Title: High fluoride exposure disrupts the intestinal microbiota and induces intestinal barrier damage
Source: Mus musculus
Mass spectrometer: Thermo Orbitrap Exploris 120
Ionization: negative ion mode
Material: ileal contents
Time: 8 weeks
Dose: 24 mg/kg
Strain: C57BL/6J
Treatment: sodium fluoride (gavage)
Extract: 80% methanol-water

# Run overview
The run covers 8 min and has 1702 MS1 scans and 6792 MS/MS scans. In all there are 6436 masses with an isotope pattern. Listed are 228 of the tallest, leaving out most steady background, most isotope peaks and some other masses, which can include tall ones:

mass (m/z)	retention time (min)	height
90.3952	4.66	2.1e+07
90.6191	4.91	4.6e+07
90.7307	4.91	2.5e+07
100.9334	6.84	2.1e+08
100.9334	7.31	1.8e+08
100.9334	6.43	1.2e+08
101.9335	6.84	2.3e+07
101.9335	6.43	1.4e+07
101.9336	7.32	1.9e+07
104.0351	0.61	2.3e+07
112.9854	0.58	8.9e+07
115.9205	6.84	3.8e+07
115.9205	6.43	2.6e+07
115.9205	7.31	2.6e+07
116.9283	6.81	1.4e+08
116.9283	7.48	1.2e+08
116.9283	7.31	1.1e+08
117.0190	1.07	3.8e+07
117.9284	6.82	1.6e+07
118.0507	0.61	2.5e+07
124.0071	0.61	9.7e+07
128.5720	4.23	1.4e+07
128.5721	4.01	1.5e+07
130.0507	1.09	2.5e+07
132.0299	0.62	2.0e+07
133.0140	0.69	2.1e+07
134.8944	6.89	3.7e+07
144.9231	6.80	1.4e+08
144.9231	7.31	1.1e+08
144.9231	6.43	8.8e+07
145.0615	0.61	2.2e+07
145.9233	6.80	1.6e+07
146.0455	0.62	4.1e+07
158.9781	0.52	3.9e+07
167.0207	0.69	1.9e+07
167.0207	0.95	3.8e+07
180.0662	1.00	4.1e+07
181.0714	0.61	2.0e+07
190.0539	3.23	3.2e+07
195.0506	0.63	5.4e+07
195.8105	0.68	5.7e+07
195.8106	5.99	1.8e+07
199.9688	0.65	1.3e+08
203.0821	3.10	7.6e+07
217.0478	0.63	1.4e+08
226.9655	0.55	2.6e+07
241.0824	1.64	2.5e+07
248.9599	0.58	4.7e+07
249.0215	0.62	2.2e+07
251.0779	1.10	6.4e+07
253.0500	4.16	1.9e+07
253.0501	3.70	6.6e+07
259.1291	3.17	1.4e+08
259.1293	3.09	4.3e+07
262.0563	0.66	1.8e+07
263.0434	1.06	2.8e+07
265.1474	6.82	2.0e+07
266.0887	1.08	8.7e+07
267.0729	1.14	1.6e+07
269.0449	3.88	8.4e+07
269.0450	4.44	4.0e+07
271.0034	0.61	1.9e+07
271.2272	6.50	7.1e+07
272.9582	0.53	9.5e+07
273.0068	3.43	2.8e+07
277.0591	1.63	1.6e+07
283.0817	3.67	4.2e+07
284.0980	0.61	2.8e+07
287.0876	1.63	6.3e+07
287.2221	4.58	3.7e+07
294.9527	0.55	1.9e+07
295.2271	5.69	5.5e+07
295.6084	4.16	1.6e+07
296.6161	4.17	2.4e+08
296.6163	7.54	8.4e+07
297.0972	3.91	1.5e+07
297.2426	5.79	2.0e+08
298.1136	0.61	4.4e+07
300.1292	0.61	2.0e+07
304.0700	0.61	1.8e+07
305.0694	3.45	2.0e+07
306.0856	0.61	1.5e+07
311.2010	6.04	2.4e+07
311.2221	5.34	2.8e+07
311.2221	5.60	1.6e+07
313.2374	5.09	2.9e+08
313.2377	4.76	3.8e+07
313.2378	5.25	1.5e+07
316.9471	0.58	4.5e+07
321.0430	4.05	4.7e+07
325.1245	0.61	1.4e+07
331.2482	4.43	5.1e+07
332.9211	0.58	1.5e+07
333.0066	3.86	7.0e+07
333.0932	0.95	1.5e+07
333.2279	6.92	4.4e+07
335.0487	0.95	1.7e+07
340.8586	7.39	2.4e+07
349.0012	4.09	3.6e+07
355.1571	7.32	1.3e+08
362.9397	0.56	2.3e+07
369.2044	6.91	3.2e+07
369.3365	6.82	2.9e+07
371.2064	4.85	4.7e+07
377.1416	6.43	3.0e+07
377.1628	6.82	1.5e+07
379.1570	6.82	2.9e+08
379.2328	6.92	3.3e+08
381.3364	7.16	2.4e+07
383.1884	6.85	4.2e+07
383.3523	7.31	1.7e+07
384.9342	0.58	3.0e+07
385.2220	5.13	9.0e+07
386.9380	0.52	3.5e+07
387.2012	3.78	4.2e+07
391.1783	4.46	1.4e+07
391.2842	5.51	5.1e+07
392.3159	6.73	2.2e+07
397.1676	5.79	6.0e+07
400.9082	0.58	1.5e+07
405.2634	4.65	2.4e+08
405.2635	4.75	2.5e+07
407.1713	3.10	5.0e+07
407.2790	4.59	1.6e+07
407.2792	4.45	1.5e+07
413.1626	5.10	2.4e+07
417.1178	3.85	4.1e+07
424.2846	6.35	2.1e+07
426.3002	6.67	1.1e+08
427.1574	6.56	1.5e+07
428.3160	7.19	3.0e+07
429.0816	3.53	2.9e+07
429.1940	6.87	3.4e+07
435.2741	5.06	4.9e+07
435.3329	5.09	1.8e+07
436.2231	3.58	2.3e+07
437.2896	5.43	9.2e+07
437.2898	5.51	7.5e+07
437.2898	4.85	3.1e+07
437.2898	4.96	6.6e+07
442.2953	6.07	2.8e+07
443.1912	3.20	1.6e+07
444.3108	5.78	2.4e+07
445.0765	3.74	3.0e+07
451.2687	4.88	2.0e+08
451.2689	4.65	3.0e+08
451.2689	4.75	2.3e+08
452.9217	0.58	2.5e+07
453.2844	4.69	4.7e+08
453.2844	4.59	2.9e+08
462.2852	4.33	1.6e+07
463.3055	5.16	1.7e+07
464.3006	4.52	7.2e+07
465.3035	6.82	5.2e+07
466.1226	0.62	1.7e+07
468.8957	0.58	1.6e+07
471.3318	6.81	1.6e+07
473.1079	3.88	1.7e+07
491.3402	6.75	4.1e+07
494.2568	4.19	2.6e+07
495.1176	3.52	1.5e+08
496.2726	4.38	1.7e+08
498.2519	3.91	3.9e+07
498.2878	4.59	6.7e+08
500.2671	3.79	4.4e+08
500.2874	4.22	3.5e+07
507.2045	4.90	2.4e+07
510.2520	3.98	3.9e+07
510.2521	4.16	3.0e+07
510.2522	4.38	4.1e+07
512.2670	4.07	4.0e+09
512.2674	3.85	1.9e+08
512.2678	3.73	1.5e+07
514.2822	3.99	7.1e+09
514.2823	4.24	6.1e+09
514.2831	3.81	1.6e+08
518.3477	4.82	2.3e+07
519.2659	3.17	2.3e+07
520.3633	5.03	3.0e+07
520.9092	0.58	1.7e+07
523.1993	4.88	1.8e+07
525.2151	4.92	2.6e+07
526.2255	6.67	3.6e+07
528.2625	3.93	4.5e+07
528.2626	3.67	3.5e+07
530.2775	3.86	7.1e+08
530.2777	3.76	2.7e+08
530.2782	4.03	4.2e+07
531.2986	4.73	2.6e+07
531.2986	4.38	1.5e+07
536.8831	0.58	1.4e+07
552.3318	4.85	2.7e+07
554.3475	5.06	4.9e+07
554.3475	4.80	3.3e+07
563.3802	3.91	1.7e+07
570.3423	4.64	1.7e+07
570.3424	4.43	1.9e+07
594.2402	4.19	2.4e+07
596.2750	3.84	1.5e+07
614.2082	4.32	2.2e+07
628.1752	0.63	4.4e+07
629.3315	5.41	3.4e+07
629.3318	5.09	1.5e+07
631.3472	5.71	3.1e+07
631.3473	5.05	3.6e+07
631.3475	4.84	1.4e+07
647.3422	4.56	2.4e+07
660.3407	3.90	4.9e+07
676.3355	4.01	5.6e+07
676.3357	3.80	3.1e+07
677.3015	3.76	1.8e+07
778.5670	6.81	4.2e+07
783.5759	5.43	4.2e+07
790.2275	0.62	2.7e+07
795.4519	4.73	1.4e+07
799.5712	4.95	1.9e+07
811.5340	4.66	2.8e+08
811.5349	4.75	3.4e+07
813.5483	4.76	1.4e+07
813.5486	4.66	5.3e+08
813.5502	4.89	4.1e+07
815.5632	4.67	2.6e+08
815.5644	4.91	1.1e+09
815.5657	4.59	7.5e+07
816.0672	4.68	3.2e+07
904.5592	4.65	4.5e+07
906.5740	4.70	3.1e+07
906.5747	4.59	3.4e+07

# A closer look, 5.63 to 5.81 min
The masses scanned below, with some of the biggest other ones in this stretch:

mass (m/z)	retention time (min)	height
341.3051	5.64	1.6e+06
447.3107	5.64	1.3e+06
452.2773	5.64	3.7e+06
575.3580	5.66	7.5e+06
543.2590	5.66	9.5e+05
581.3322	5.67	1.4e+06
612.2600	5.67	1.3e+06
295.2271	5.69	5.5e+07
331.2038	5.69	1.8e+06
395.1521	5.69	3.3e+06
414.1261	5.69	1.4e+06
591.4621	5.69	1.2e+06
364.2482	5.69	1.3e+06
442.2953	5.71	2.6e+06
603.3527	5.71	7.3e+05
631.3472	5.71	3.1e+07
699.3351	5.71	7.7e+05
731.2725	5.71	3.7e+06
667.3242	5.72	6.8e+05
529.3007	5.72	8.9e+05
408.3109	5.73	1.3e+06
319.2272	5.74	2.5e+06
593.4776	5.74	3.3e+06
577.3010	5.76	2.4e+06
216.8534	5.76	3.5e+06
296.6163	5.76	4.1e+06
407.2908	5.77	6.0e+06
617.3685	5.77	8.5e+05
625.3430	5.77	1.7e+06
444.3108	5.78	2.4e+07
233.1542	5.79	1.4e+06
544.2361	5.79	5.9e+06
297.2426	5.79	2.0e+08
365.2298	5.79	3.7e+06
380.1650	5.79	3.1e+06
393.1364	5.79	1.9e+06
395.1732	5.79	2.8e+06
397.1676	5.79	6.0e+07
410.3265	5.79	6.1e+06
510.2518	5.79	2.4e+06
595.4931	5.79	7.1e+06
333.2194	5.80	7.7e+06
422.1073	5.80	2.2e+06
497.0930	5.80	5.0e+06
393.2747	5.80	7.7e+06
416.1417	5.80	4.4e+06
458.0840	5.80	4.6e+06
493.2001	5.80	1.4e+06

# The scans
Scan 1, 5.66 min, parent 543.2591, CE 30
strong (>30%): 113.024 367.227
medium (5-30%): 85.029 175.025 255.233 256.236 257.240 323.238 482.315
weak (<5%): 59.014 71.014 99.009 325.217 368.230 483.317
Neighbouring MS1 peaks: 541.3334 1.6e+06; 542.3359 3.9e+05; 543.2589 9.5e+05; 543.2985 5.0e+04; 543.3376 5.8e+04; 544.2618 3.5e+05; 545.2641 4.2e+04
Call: Likely formula C30H40O9 ([M-H]-, ion C30H39O9-). Estimated probability 0.76.

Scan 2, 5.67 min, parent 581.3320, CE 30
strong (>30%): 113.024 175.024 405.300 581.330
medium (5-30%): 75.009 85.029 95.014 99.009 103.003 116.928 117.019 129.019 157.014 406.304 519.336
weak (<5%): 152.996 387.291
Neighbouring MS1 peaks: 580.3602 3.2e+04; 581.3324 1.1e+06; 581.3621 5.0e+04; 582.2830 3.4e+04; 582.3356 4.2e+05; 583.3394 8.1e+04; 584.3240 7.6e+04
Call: The ion is C31H49O10-. Estimated probability 0.99.

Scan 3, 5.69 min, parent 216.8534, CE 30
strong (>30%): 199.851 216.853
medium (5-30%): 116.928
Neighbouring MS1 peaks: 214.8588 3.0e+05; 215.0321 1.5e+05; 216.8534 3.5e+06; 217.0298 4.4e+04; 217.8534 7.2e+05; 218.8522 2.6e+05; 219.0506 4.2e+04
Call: Likely inorganic or metal-containing ion. Estimated probability 0.80.

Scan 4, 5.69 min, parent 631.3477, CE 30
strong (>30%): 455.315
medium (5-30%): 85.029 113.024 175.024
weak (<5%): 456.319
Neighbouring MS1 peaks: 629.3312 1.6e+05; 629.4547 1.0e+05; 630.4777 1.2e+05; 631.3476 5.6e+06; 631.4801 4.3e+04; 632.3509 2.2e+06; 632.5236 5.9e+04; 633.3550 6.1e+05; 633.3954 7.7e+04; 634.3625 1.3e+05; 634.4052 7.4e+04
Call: The ion is C35H51O10-. Estimated probability 0.97.

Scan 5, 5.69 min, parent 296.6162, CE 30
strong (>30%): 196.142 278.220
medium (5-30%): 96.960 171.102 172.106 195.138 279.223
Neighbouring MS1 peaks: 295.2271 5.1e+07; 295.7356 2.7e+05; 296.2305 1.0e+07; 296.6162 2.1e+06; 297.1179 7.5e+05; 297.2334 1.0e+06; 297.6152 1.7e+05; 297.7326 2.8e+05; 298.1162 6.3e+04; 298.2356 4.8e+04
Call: Likely inorganic or metal-containing ion. A better scan would help confirm this. Estimated probability 0.78. The spectrum may be mixed.

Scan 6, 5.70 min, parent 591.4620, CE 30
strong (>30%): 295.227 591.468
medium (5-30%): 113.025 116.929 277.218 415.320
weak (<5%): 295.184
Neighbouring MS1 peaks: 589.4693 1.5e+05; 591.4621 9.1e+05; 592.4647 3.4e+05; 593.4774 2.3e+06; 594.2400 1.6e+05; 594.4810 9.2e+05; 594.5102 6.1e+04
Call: The ion is C36H63O6-. Estimated probability 1.00. Likely class: Fatty Acyls.

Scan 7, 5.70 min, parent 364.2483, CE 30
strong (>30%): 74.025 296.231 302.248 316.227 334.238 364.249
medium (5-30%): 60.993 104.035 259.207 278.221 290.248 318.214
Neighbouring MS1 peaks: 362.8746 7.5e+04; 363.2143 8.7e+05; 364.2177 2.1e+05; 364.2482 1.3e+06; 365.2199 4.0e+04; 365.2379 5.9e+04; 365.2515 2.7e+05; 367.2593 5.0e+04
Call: Tentatively the lipid FA 18:3 amide of serine (C21H35NO4, [M-H]-). Estimated probability 0.66.

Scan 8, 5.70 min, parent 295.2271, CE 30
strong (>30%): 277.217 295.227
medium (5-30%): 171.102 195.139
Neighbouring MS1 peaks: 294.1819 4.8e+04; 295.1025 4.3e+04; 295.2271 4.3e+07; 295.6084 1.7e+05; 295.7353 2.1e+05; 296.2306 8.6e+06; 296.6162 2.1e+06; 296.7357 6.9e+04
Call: The ion is C18H31O3-. Estimated probability 1.00. Likely class: Fatty Acyls. May be an in-source fragment.

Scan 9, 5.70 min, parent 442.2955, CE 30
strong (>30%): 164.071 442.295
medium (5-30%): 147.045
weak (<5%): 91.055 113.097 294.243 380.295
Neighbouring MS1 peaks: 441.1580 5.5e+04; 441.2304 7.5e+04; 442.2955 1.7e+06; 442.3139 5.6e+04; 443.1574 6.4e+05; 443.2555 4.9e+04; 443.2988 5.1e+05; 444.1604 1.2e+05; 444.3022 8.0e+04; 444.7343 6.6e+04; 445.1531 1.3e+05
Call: Likely formula C27H41NO4 ([M-H]-, ion C27H40NO4-). Estimated probability 0.98. Likely class: Carboxylic acids and derivatives.

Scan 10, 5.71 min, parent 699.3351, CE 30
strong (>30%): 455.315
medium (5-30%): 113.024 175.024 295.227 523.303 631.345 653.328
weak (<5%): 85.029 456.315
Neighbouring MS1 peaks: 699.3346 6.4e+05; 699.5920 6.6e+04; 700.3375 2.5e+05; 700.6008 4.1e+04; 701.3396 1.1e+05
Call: Appears at about the same time as scan 4, and together they fit one molecule, C35H52O10, as [M-H]- there and [M-H+HCOONa]- here. So this ion is probably C36H52NaO12-.

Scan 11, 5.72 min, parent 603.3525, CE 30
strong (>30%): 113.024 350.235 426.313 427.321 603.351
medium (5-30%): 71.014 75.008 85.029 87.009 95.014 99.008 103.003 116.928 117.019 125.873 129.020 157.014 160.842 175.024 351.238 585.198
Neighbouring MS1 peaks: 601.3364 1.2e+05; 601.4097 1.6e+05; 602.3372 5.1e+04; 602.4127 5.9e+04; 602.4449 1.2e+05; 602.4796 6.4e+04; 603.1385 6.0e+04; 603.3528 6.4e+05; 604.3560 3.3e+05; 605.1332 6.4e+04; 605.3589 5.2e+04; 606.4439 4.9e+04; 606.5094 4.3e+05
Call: Likely formula C34H52O9 ([M-H]-, ion C34H51O9-). Estimated probability 0.93.

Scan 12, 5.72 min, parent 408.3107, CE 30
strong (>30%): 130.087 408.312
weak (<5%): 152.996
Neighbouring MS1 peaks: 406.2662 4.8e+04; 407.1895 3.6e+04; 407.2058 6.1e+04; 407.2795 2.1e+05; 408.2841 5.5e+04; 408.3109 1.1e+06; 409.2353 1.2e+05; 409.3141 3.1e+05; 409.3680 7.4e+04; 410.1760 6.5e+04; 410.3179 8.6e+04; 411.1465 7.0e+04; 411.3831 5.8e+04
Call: Likely formula C24H43NO4 ([M-H]-, ion C24H42NO4-). Estimated probability 0.98. Likely class: Carboxylic acids and derivatives.

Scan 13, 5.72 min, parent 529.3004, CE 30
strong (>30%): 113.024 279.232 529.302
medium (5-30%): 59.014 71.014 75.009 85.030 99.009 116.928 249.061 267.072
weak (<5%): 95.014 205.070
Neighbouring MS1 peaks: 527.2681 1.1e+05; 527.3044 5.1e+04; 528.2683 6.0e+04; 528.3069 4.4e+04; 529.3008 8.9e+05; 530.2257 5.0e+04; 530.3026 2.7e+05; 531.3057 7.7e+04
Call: The ion is C27H45O10-. Estimated probability 1.00. Likely class: Fatty Acyls.

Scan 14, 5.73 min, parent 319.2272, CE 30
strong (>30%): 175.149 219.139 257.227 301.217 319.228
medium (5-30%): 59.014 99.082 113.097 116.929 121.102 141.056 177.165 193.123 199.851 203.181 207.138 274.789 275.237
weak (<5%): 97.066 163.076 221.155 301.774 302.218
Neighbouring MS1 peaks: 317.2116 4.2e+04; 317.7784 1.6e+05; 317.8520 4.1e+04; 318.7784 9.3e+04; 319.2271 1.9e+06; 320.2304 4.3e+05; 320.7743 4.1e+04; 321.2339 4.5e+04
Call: Tentatively the lipid FA 20:4;O (C20H32O3, [M-H]-). Estimated probability 0.67.

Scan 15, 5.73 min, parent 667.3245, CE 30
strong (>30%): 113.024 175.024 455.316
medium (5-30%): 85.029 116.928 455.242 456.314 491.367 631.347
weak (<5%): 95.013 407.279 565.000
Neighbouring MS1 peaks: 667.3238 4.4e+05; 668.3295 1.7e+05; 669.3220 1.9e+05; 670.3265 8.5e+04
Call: Elutes with scan 4, and together they fit one molecule, C35H52O10, as [M-H]- there and [M+Cl]- here. The ion is then C35H52ClO10-.

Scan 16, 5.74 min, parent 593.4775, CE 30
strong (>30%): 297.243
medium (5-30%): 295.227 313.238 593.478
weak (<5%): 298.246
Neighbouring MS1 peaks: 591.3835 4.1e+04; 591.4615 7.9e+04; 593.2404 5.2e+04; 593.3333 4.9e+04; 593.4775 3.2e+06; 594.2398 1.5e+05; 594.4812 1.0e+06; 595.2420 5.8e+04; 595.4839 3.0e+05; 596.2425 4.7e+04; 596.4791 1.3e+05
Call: The ion is C36H65O6-. Estimated probability 1.00. Likely class: Fatty Acyls.

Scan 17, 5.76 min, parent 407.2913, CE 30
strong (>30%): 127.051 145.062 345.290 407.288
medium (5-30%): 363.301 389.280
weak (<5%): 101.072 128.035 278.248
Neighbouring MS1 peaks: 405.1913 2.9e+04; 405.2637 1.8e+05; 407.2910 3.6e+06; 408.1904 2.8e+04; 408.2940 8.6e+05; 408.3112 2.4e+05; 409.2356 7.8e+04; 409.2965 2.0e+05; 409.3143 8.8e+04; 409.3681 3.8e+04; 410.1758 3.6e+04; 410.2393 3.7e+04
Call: The ion is C23H39N2O4-. Estimated probability 1.00. Likely class: Carboxylic acids and derivatives.

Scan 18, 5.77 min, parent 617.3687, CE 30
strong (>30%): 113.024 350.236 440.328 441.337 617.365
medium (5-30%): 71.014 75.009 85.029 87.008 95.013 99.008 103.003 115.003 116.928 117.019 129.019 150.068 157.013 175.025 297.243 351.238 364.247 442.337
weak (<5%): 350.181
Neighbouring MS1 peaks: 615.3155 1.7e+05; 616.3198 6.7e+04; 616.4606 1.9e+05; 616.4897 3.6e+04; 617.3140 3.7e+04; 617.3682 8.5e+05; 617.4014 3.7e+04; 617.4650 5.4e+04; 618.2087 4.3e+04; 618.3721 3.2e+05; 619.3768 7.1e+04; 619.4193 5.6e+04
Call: Likely formula C35H54O9 ([M-H]-, ion C35H53O9-). Estimated probability 0.91.

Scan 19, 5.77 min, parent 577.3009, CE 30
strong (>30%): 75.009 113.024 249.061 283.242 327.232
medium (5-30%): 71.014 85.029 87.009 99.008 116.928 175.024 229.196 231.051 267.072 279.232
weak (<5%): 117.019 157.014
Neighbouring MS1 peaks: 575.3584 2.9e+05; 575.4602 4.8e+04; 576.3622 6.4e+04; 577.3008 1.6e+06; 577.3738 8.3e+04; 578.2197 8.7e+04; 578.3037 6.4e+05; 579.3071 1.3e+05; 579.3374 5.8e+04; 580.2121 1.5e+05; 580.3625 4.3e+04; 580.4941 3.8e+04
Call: The ion is C31H45O10-. Estimated probability 0.93.

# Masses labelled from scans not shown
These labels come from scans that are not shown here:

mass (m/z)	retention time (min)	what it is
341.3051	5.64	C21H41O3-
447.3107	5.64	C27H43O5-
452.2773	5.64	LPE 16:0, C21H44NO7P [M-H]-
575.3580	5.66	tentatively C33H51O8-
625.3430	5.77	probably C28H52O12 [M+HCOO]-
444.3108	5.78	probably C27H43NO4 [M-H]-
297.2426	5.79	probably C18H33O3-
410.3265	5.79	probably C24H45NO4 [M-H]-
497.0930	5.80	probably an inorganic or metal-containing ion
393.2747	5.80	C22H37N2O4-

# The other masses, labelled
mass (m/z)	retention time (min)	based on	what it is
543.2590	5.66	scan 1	probably C30H40O9 [M-H]-
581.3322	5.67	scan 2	C31H49O10-
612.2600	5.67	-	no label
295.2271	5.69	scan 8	C18H31O3-, which with 331.2038 and 591.4621 fits [M-H]- of C18H32O3
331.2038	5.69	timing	probably [M+Cl]- of the molecule that gives 295.2271 (C18H32O3)
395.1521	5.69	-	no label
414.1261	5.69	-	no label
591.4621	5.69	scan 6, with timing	probably [2M-H]- of the molecule that gives 295.2271 (C18H32O3)
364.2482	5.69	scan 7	tentatively FA 18:3 amide of serine, C21H35NO4 [M-H]-
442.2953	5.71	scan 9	probably C27H41NO4 [M-H]-
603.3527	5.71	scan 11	probably C34H52O9 [M-H]-
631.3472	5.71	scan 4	C35H51O10-, which with 667.3242 and 699.3351 fits [M-H]- of C35H52O10
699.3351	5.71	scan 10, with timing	probably [M-H+HCOONa]- of the molecule that gives 631.3472 (C35H52O10)
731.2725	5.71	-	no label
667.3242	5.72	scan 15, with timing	probably [M+Cl]- of the molecule that gives 631.3472 (C35H52O10)
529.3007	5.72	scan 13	C27H45O10-
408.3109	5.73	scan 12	probably C24H43NO4 [M-H]-
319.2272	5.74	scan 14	tentatively FA 20:4;O, C20H32O3 [M-H]-
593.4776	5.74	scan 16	C36H65O6-
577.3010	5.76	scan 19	C31H45O10-
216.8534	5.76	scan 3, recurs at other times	probably an inorganic or metal-containing ion (perhaps background, or a peak's tail)
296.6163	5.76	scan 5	probably an inorganic or metal-containing ion
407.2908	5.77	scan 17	C23H39N2O4-
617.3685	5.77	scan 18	probably C35H54O9 [M-H]-
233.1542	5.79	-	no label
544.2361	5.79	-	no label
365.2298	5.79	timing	probably [M-H+HCOONa]- of the molecule that gives 297.2426 (C18H34O3)
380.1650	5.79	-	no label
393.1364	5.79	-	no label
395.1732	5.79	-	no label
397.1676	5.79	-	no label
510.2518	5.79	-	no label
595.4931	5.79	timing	probably [2M-H]- of the molecule that gives 297.2426 (C18H34O3)
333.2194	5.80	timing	probably [M+Cl]- of the molecule that gives 297.2426 (C18H34O3)
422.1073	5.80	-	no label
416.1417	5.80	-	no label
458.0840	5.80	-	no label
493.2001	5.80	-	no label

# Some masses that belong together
- At 5.69 min, 3 masses probably come from one molecule, C18H32O3: 295.2271 [M-H]-, 331.2038 [M+Cl]- and 591.4621 [2M-H]-.
- At 5.71 min, 3 masses probably come from one molecule, C35H52O10: 631.3472 [M-H]-, 667.3242 [M+Cl]- and 699.3351 [M-H+HCOONa]-.
- At 5.79 min, 4 masses probably come from one molecule, C18H34O3: 297.2426 [M-H]-, 333.2194 [M+Cl]-, 365.2298 [M-H+HCOONa]- and 595.4931 [2M-H]-.